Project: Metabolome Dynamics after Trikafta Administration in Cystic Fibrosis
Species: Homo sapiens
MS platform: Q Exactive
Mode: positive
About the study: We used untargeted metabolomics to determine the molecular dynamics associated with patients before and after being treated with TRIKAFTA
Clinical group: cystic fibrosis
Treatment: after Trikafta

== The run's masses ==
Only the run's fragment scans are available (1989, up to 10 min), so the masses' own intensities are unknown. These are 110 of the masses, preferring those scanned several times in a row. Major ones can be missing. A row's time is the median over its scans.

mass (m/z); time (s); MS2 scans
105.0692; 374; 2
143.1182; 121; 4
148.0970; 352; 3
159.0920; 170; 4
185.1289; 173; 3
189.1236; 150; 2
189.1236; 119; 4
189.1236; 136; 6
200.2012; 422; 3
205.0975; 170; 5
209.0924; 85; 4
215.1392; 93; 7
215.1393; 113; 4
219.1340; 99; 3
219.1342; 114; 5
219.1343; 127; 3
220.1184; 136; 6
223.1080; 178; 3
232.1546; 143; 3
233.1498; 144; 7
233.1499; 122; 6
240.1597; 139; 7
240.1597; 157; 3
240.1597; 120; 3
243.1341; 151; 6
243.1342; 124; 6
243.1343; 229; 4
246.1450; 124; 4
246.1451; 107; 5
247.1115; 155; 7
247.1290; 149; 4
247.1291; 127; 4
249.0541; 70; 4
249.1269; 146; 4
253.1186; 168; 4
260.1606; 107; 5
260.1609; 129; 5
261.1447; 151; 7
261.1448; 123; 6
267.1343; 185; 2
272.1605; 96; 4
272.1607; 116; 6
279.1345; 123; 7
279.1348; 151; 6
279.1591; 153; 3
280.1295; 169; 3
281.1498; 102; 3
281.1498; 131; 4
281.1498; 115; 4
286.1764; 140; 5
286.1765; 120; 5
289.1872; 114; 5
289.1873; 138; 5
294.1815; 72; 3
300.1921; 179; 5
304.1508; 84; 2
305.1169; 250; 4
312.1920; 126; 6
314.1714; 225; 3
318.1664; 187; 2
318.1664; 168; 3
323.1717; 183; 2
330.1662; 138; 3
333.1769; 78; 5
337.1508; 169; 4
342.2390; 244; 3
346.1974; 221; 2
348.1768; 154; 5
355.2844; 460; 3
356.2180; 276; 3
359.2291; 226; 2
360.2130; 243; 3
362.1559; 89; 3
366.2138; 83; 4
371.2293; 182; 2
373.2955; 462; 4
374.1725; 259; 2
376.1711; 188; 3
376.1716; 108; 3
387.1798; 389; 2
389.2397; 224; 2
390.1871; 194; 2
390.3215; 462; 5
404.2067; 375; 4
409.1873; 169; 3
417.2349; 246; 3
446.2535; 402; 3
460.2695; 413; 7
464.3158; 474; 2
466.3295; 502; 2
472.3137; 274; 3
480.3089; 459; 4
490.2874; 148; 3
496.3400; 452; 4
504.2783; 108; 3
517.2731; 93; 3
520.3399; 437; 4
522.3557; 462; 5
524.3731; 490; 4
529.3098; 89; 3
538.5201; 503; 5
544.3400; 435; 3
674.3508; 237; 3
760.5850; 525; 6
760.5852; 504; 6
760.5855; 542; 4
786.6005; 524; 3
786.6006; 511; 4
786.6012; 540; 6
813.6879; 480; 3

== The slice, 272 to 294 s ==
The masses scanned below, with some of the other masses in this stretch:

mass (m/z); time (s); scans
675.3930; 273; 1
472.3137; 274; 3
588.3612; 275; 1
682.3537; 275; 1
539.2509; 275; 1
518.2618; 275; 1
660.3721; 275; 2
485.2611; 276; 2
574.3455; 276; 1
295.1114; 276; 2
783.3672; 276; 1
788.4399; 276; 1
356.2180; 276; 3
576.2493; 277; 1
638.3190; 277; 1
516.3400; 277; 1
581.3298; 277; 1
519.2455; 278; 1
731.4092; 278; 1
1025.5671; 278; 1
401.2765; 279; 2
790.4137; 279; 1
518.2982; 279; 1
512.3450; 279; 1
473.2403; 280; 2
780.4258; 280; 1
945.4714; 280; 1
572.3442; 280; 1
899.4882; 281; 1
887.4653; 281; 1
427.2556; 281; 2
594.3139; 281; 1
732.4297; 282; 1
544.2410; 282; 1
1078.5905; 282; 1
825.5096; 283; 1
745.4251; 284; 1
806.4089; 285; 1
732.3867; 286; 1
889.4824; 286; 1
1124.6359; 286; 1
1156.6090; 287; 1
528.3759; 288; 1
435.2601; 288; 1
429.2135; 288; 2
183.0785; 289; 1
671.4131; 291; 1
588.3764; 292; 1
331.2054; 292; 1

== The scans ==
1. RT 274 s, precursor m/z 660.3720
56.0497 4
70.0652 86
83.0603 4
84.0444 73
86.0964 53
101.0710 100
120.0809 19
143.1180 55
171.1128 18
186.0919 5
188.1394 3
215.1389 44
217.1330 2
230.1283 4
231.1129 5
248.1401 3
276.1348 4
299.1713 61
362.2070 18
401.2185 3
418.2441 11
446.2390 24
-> Ion C32H50N7O8+, likely [M+H]+ of C32H49N7O8; structure open. (p = 0.98).
Fragment ions:
m/z 70.0652 C4H8N+
m/z 84.0444 C4H6NO+
m/z 86.0964 C5H12N+
m/z 101.0710 C4H9N2O+
m/z 120.0809 C8H10N+
m/z 143.1180 C7H15N2O+
m/z 171.1128 C8H15N2O2+
m/z 186.0919 C12H12NO+
m/z 215.1389 C10H19N2O3+
m/z 231.1129 C13H15N2O2+
m/z 362.2070 C19H28N3O4+
m/z 446.2390 C22H32N5O5+
Structure candidates for C32H49N7O8 [M+H]+, most likely first:
CC(C)CC(NC(=O)CN)C(=O)NC(CCC(N)=O)C(=O)NC(Cc1ccccc1)C(=O)N1CCCC1C(=O)NC(C(=O)O)C(C)C (in silico) (0.15)
other (0.85)

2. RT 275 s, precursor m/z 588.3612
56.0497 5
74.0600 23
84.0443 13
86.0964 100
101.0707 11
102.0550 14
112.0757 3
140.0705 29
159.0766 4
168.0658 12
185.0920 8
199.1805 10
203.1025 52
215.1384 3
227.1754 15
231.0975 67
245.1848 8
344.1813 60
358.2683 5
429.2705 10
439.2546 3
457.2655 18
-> Ion C27H50N5O9+, likely [M+H]+ of C27H49N5O9; structure open. (p = 0.99).
Fragment ions:
m/z 56.0497 C3H6N+
m/z 74.0600 C3H8NO+
m/z 84.0443 C4H6NO+
m/z 86.0964 C5H12N+
m/z 101.0707 C4H9N2O+
m/z 102.0550 C4H8NO2+
m/z 140.0705 C7H10NO2+
m/z 168.0658 C8H10NO3+
m/z 185.0920 C8H13N2O3+
m/z 199.1805 C11H23N2O+
m/z 203.1025 C8H15N2O4+
m/z 227.1754 C12H23N2O2+
m/z 231.0975 C9H15N2O5+
m/z 344.1813 C15H26N3O6+
m/z 429.2705 C20H37N4O6+ (loss of C7H13NO3)
m/z 457.2655 C21H37N4O7+ (loss of C6H13NO2)

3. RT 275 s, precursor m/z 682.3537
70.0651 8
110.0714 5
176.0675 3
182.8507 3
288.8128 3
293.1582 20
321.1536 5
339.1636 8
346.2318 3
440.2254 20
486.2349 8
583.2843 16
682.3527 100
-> Elutes with scan 1, and the two masses fit one molecule, C32H49N7O8, as [M+H]+ there and [M+Na]+ here. That would make the ion C32H49N7NaO8+.
Fragment ions:
m/z 70.0651 C4H8N+
m/z 110.0714 C5H8N3+
m/z 583.2843 C27H40N6NaO7+ (loss of C5H9NO)
m/z 682.3527 precursor

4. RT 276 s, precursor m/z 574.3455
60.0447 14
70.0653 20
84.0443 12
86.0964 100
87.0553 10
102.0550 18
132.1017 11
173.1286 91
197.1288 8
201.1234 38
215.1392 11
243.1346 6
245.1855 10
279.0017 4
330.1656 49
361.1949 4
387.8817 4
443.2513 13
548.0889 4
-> Ion C26H48N5O9+, likely [M+H]+ of C26H47N5O9; structure open. (p = 0.99). Likely class: Carboxylic acids and derivatives.
Fragment ions:
m/z 60.0447 C2H6NO+
m/z 70.0653 C4H8N+
m/z 84.0443 C4H6NO+
m/z 86.0964 C5H12N+
m/z 87.0553 C3H7N2O+
m/z 102.0550 C4H8NO2+
m/z 132.1017 C6H14NO2+
m/z 173.1286 C8H17N2O2+
m/z 197.1288 C10H17N2O2+
m/z 201.1234 C9H17N2O3+
m/z 215.1392 C10H19N2O3+
m/z 243.1346 C11H19N2O4+
m/z 245.1855 C12H25N2O3+
m/z 330.1656 C14H24N3O6+
m/z 443.2513 C20H35N4O7+ (loss of C6H13NO2)

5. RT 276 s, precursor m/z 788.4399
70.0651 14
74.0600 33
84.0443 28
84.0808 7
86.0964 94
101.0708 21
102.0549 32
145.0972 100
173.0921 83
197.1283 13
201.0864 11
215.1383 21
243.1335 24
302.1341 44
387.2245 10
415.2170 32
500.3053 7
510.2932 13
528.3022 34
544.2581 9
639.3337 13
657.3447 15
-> Ion C35H62N7O13+, likely [M+H]+ of C35H61N7O13; structure open. (p = 0.96). Likely class: Carboxylic acids and derivatives.
Fragment ions:
m/z 70.0651 C4H8N+
m/z 74.0600 C3H8NO+
m/z 84.0443 C4H6NO+
m/z 84.0808 C5H10N+
m/z 86.0964 C5H12N+
m/z 101.0708 C4H9N2O+
m/z 102.0549 C4H8NO2+
m/z 145.0972 C6H13N2O2+
m/z 173.0921 C7H13N2O3+
m/z 197.1283 C10H17N2O2+
m/z 201.0864 C8H13N2O4+
m/z 215.1383 C10H19N2O3+
m/z 243.1335 C11H19N2O4+
m/z 302.1341 C12H20N3O6+
m/z 387.2245 C17H31N4O6+
m/z 544.2581 C18H38N7O12+
m/z 639.3337 C29H47N6O10+ (loss of C6H15NO3)
m/z 657.3447 C29H49N6O11+ (loss of C6H13NO2)

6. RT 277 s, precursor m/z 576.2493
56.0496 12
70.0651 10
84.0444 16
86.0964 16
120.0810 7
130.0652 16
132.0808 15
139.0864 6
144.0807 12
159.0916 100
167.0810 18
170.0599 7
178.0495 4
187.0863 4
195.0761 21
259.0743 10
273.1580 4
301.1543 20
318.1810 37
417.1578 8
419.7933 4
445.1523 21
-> Ion C27H38N5O7S+, likely [M+H]+ of C27H37N5O7S; structure open. (p = 0.96).
Fragment ions:
m/z 56.0496 C3H6N+
m/z 70.0651 C4H8N+
m/z 84.0444 C4H6NO+
m/z 86.0964 C5H12N+
m/z 120.0810 C8H10N+
m/z 130.0652 C9H8N+
m/z 132.0808 C9H10N+
m/z 139.0864 C7H11N2O+
m/z 144.0807 C10H10N+
m/z 159.0916 C10H11N2+
m/z 167.0810 C8H11N2O2+
m/z 178.0495 C9H8NO3+
m/z 187.0863 C11H11N2O+
m/z 195.0761 C9H11N2O3+
m/z 259.0743 C10H15N2O4S+
m/z 318.1810 C17H24N3O3+
m/z 417.1578 C20H25N4O4S+ (loss of C7H13NO3)
m/z 445.1523 C21H25N4O5S+ (loss of C6H13NO2)

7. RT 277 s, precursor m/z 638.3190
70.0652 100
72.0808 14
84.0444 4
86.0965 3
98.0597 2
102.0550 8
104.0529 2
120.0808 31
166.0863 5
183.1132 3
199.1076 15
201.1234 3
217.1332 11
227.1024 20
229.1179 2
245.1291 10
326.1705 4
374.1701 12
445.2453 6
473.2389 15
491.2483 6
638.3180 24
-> Ion C33H44N5O8+, likely [M+H]+ of C33H43N5O8; structure open. (p = 1.00).
Fragment ions:
m/z 70.0652 C4H8N+
m/z 72.0808 C4H10N+
m/z 102.0550 C4H8NO2+
m/z 120.0808 C8H10N+
m/z 166.0863 C9H12NO2+
m/z 199.1076 C9H15N2O3+
m/z 217.1332 C13H17N2O+
m/z 227.1024 C10H15N2O4+
m/z 245.1291 C14H17N2O2+
m/z 326.1705 C15H24N3O5+
m/z 374.1701 C19H24N3O5+
m/z 445.2453 C23H33N4O5+ (loss of C10H11NO3)
m/z 473.2389 C24H33N4O6+ (loss of C9H11NO2)
m/z 491.2483 C24H35N4O7+ (loss of C9H9NO)
m/z 638.3180 precursor
Structure candidates for C33H43N5O8 [M+H]+, most likely first:
CC(C)C(NC(=O)C(CCC(=O)O)NC(=O)C1CCCN1C(=O)C(N)Cc1ccccc1)C(=O)NC(Cc1ccccc1)C(=O)O (in silico) (0.19)
other (0.81)

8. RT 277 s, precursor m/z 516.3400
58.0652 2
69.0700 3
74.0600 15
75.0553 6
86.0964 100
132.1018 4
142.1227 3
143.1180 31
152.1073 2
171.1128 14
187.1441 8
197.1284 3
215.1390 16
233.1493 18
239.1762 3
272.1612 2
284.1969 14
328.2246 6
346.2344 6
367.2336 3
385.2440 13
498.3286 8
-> Ion C24H46N5O7+, likely [M+H]+ of C24H45N5O7; structure open. (p = 1.00). Likely class: Carboxylic acids and derivatives.
Fragment ions:
m/z 74.0600 C3H8NO+
m/z 75.0553 C2H7N2O+
m/z 86.0964 C5H12N+
m/z 143.1180 C7H15N2O+
m/z 171.1128 C8H15N2O2+
m/z 187.1441 C9H19N2O2+
m/z 215.1390 C10H19N2O3+
m/z 233.1493 C10H21N2O4+
m/z 284.1969 C14H26N3O3+
m/z 346.2344 C16H32N3O5+ (loss of C8H14N2O2)
m/z 385.2440 C18H33N4O5+ (loss of C6H13NO2)
m/z 498.3286 C24H44N5O6+ (loss of H2O)

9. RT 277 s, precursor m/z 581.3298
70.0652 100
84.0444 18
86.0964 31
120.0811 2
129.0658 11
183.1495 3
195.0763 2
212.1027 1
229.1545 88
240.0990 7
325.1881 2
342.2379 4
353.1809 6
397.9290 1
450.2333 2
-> Ion C27H45N6O8+, likely [M+H]+ of C27H44N6O8; structure open. (p = 0.99).
Fragment ions:
m/z 70.0652 C4H8N+
m/z 84.0444 C4H6NO+
m/z 86.0964 C5H12N+
m/z 129.0658 C5H9N2O2+
m/z 229.1545 C11H21N2O3+
m/z 342.2379 C17H32N3O4+
m/z 353.1809 C16H25N4O5+

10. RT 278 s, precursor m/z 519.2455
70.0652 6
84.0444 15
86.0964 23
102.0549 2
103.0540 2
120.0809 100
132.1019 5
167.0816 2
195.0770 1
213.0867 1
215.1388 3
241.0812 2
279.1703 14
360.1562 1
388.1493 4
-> Ion C25H35N4O8+, likely [M+H]+ of C25H34N4O8; structure open. (p = 0.97). Likely class: Polypeptides.
Fragment ions:
m/z 70.0652 C4H8N+
m/z 84.0444 C4H6NO+
m/z 86.0964 C5H12N+
m/z 120.0809 C8H10N+
m/z 132.1019 C6H14NO2+
m/z 279.1703 C15H23N2O3+
m/z 388.1493 C19H22N3O6+ (loss of C6H13NO2)
Structure candidates for C25H34N4O8 [M+H]+, most likely first:
CC(C)CC(NC(=O)C(Cc1ccccc1)NC(=O)C(CCC(=O)O)NC(=O)C1CCC(=O)N1)C(=O)O (in silico) (0.17)
other (0.83)

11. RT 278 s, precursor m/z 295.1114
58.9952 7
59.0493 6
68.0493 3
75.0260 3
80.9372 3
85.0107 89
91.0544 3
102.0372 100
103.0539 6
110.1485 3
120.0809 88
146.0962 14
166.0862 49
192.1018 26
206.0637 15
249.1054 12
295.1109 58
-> Ion C14H19N2O3S+, likely [M+H]+ of C14H18N2O3S; structure open. (p = 0.92). Likely class: Carboxylic acids and derivatives.
Fragment ions:
m/z 58.9952 C2H3S+
m/z 59.0493 C3H7O+
m/z 85.0107 C4H5S+
m/z 102.0372 C4H8NS+ (loss of C10H11NO3)
m/z 103.0539 C8H7+ (loss of C6H12N2O3S)
m/z 120.0809 C8H10N+ (loss of C6H9NO3S)
m/z 146.0962 C10H12N+ (loss of C4H7NO3S)
m/z 166.0862 C9H12NO2+ (loss of C5H7NOS)
m/z 192.1018 C11H14NO2+ (loss of C3H5NOS)
m/z 206.0637 C11H12NOS+ (loss of C3H7NO2)
m/z 249.1054 C13H17N2OS+ (loss of CH2O2)
m/z 295.1109 precursor
Structure candidates for C14H18N2O3S [M+H]+, most likely first:
CC1NC(C(=O)NC(Cc2ccccc2)C(=O)O)CS1 (0.20)
other (0.80)

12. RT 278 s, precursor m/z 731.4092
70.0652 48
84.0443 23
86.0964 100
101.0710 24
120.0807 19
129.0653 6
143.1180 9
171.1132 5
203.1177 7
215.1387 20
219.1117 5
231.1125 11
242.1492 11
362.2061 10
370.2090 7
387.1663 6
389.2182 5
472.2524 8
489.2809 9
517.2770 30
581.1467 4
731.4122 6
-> Ion C35H55N8O9+, likely [M+H]+ of C35H54N8O9; structure open. (p = 0.96).
Fragment ions:
m/z 70.0652 C4H8N+
m/z 84.0443 C4H6NO+
m/z 86.0964 C5H12N+
m/z 101.0710 C4H9N2O+
m/z 120.0807 C8H10N+
m/z 129.0653 C5H9N2O2+
m/z 143.1180 C7H15N2O+
m/z 171.1132 C8H15N2O2+
m/z 203.1177 C12H15N2O+
m/z 215.1387 C10H19N2O3+
m/z 231.1125 C13H15N2O2+
m/z 242.1492 C11H20N3O3+
m/z 370.2090 C16H28N5O5+
m/z 517.2770 C25H37N6O6+
m/z 731.4122 precursor

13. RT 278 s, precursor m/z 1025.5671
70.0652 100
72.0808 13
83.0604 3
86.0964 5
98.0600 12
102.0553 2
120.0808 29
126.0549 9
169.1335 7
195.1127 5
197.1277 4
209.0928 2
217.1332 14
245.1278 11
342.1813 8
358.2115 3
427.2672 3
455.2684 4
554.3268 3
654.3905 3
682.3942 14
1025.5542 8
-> Ion C50H77N10O13+, likely [M+H]+ of C50H76N10O13; structure open. (p = 0.74).
Fragment ions:
m/z 70.0652 C4H8N+
m/z 72.0808 C4H10N+
m/z 86.0964 C5H12N+
m/z 98.0600 C5H8NO+
m/z 120.0808 C8H10N+
m/z 126.0549 C6H8NO2+
m/z 169.1335 C9H17N2O+
m/z 195.1127 C10H15N2O2+
m/z 197.1277 C10H17N2O2+
m/z 217.1332 C13H17N2O+
m/z 245.1278 C14H17N2O2+
m/z 342.1813 C19H24N3O3+

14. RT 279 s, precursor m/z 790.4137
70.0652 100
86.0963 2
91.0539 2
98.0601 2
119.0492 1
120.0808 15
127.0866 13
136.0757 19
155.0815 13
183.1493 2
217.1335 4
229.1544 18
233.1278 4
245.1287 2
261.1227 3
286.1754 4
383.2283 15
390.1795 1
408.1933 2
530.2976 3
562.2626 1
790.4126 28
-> Tentatively CCC(C)C(NC(=O)C1CCCN1C(=O)CNC(=O)C1CCCN1C(=O)C(Cc1ccccc1)NC(=O)C1CCCN1C(=O)C(N)Cc1ccc(O)cc1)C(=O)O or a related isomer (C41H55N7O9, [M+H]+). (p = 0.70).
Fragment ions:
m/z 70.0652 C4H8N+
m/z 120.0808 C8H10N+
m/z 127.0866 C6H11N2O+
m/z 136.0757 C8H10NO+
m/z 155.0815 C7H11N2O2+
m/z 229.1544 C11H21N2O3+
m/z 233.1278 C13H17N2O2+
m/z 790.4126 precursor

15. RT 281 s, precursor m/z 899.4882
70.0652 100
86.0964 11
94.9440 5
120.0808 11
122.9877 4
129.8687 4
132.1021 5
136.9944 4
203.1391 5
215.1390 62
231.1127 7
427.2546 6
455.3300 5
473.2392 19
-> Best ion formula, uncertain: C40H68N9O14+. What was isolated is the M+1 isotope of that ion. (p = 0.63)

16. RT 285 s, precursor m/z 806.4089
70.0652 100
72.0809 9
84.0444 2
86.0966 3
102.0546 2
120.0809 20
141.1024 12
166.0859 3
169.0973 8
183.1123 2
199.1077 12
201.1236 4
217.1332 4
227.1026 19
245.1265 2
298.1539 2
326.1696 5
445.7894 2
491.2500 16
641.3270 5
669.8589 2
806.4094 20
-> Tentatively CC(N)C(=O)N1CCCC1C(=O)NC(Cc1ccccc1)C(=O)N1CCCC1C(=O)NC(CCC(=O)O)C(=O)NC(C(=O)NC(Cc1ccccc1)C(=O)O)C(C)C or a related isomer (C41H55N7O10, [M+H]+). (p = 0.68).
Fragment ions:
m/z 70.0652 C4H8N+
m/z 72.0809 C4H10N+
m/z 120.0809 C8H10N+
m/z 141.1024 C7H13N2O+
m/z 169.0973 C8H13N2O2+
m/z 199.1077 C9H15N2O3+
m/z 217.1332 C13H17N2O+
m/z 227.1026 C10H15N2O4+
m/z 491.2500 C24H35N4O7+
m/z 641.3270 C32H45N6O8+ (loss of C9H11NO2)
m/z 806.4094 precursor

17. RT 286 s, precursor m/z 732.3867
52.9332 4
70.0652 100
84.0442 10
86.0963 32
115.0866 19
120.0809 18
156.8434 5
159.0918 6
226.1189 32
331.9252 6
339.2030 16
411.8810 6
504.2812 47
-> Tentative formulas, best first: C29H58N5O16+, score 0.10. Fragments with one fitting formula: 159.0918 C10H11N2+, 120.0809 C8H10N+, 115.0866 C5H11N2O+, 86.0963 C5H12N+, 84.0442 C4H6NO+, 70.0652 C4H8N+. Often a marker: 120.0809 (phenylalanine immonium), 86.0963 (leucine or isoleucine immonium), 70.0652 (proline immonium); isomers are possible.

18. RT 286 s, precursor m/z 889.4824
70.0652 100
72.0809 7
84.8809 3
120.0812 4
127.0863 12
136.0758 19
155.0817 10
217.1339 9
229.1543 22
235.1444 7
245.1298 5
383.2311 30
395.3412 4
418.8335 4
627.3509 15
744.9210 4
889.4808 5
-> Tentatively CCC(C)C(NC(=O)C1CCCN1C(=O)CNC(=O)C1CCCN1C(=O)C(Cc1ccccc1)NC(=O)C1CCCN1C(=O)C(Cc1ccc(O)cc1)NC(=O)C(N)C(C)C)C(=O)O or a related isomer (C46H64N8O10, [M+H]+). (p = 0.52).
Fragment ions:
m/z 70.0652 C4H8N+
m/z 72.0809 C4H10N+
m/z 120.0812 C8H10N+
m/z 127.0863 C6H11N2O+
m/z 136.0758 C8H10NO+
m/z 155.0817 C7H11N2O2+
m/z 217.1339 C13H17N2O+
m/z 229.1543 C11H21N2O3+
m/z 235.1444 C13H19N2O2+
m/z 383.2311 C19H27N8O+
m/z 889.4808 precursor
Structure candidates for C46H64N8O10 [M+H]+, most likely first:
CCC(C)C(NC(=O)C1CCCN1C(=O)CNC(=O)C1CCCN1C(=O)C(Cc1ccccc1)NC(=O)C1CCCN1C(=O)C(Cc1ccc(O)cc1)NC(=O)C(N)C(C)C)C(=O)O (0.23)
CCC(C)C(NC(=O)C1CCCN1C(=O)CNC(=O)C1CCCN1C(=O)C(Cc1ccccc1)NC(=O)C1CCCN1C(=O)C(NC(=O)C(N)Cc1ccc(O)cc1)C(C)C)C(=O)O (in silico) (0.03)
other (0.74)

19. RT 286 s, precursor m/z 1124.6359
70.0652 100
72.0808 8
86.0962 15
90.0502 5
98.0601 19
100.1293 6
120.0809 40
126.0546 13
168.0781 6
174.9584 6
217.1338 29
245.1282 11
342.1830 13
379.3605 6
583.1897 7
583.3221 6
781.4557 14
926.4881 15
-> Fragments with one fitting formula: 120.0809 C8H10N+, 98.0601 C5H8NO+, 86.0962 C5H12N+, 72.0808 C4H10N+, 70.0652 C4H8N+. Often a marker: 120.0809 (phenylalanine immonium), 70.0652 (proline immonium); isomers are possible.

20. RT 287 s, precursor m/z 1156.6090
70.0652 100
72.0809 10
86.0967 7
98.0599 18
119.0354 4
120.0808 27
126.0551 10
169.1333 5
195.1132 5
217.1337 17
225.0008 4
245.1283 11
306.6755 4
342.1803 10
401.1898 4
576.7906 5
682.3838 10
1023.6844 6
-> Fragments with one fitting formula: 126.0551 C6H8NO2+, 120.0808 C8H10N+, 98.0599 C5H8NO+, 86.0967 C5H12N+, 72.0809 C4H10N+, 70.0652 C4H8N+. Often a marker: 120.0808 (phenylalanine immonium), 70.0652 (proline immonium); isomers are possible.

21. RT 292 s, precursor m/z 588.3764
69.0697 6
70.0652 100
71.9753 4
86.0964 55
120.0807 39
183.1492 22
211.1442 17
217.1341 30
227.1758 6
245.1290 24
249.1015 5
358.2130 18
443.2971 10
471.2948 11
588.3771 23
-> Tentatively CCC(C)C(NC(=O)C1CCCN1C(=O)C(N)Cc1ccccc1)C(=O)NC(CC(C)C)C(=O)NC(C(=O)O)C(C)C or a related isomer (C31H49N5O6, [M+H]+). (p = 0.53). Likely class: Polypeptides.
Fragment ions:
m/z 69.0697 C5H9+
m/z 70.0652 C4H8N+
m/z 86.0964 C5H12N+
m/z 120.0807 C8H10N+
m/z 183.1492 C10H19N2O+
m/z 211.1442 C11H19N2O2+
m/z 217.1341 C13H17N2O+
m/z 227.1758 C12H23N2O2+
m/z 245.1290 C14H17N2O2+
m/z 249.1015 C16H13N2O+
m/z 358.2130 C20H28N3O3+
m/z 471.2948 C26H39N4O4+ (loss of C5H11NO2)
m/z 588.3771 precursor

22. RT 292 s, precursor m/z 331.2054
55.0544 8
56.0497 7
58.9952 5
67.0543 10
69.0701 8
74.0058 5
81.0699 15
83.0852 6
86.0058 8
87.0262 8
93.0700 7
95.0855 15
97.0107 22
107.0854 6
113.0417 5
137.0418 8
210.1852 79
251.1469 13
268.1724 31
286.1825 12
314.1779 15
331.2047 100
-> Ion C16H31N2O3S+, likely [M+H]+ of C16H30N2O3S; structure open. (p = 0.82).
Fragment ions:
m/z 55.0544 C4H7+
m/z 56.0497 C3H6N+
m/z 58.9952 C2H3S+
m/z 67.0543 C5H7+
m/z 69.0701 C5H9+
m/z 74.0058 C2H4NS+
m/z 81.0699 C6H9+
m/z 83.0852 C6H11+
m/z 86.0058 C3H4NS+
m/z 87.0262 C4H7S+
m/z 93.0700 C7H9+
m/z 95.0855 C7H11+
m/z 97.0107 C5H5S+
m/z 107.0854 C8H11+
m/z 113.0417 C6H9S+
m/z 137.0418 C8H9S+
m/z 210.1852 C13H24NO+ (loss of C3H7NO2S)
m/z 251.1469 C15H23OS+
m/z 268.1724 C15H26NOS+ (loss of CH5NO2)
m/z 286.1825 C15H28NO2S+ (loss of CH3NO)
m/z 314.1779 C16H28NO3S+ (loss of NH3)
m/z 331.2047 precursor

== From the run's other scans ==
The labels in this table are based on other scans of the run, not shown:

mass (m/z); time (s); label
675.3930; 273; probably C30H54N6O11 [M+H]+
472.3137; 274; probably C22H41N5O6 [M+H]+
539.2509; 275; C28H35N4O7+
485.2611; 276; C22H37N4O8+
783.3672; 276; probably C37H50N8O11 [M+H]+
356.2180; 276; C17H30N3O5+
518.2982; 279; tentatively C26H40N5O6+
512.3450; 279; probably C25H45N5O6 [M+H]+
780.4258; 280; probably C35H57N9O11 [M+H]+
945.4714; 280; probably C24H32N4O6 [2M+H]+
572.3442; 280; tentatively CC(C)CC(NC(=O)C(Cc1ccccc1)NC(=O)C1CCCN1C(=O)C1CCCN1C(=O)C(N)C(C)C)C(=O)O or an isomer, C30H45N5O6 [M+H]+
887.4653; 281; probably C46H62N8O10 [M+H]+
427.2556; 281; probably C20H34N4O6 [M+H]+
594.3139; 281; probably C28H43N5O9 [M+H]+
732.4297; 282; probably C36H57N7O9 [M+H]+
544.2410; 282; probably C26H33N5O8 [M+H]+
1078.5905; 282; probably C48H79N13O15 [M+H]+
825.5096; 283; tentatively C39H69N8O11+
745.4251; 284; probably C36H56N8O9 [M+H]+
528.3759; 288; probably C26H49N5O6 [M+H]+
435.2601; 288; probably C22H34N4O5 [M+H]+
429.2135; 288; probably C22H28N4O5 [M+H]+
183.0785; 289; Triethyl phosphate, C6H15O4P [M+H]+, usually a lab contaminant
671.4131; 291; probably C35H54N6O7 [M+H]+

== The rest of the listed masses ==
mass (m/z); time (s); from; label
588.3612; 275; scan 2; probably C27H49N5O9 [M+H]+
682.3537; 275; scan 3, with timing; probably [M+Na]+ of the molecule that gives 660.3721 (C32H49N7O8)
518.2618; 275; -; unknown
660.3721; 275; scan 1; probably C32H49N7O8 [M+H]+
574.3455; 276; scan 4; probably C26H47N5O9 [M+H]+
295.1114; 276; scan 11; probably C14H18N2O3S [M+H]+
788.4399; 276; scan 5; probably C35H61N7O13 [M+H]+
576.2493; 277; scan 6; probably C27H37N5O7S [M+H]+
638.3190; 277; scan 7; probably C33H43N5O8 [M+H]+
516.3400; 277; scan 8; probably C24H45N5O7 [M+H]+
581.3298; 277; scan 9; probably C27H44N6O8 [M+H]+
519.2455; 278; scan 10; probably C25H34N4O8 [M+H]+
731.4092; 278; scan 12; probably C35H54N8O9 [M+H]+
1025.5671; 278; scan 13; probably C50H76N10O13 [M+H]+
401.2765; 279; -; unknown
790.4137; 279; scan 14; tentatively CCC(C)C(NC(=O)C1CCCN1C(=O)CNC(=O)C1CCCN1C(=O)C(Cc1ccccc1)NC(=O)C1CCCN1C(=O)C(N)Cc1ccc(O)cc1)C(=O)O or an isomer, C41H55N7O9 [M+H]+
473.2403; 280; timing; probably [M+H]+ of the molecule that gives 945.4714 (C24H32N4O6)
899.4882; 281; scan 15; perhaps an isotope peak of C40H68N9O14+
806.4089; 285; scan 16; tentatively CC(N)C(=O)N1CCCC1C(=O)NC(Cc1ccccc1)C(=O)N1CCCC1C(=O)NC(CCC(=O)O)C(=O)NC(C(=O)NC(Cc1ccccc1)C(=O)O)C(C)C or an isomer, C41H55N7O10 [M+H]+
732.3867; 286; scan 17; unknown
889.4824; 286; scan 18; tentatively CCC(C)C(NC(=O)C1CCCN1C(=O)CNC(=O)C1CCCN1C(=O)C(Cc1ccccc1)NC(=O)C1CCCN1C(=O)C(Cc1ccc(O)cc1)NC(=O)C(N)C(C)C)C(=O)O or an isomer, C46H64N8O10 [M+H]+
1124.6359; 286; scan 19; unknown
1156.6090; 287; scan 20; unknown
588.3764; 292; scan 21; tentatively CCC(C)C(NC(=O)C1CCCN1C(=O)C(N)Cc1ccccc1)C(=O)NC(CC(C)C)C(=O)NC(C(=O)O)C(C)C or an isomer, C31H49N5O6 [M+H]+
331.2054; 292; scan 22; probably C16H30N2O3S [M+H]+

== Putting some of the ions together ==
- At 275 s, 2 masses probably come from one molecule, C32H49N7O8: 660.3721 [M+H]+ and 682.3537 [M+Na]+.
- At 280 s, 2 masses probably come from one molecule, C24H32N4O6: 945.4714 [2M+H]+ and 473.2403 [M+H]+.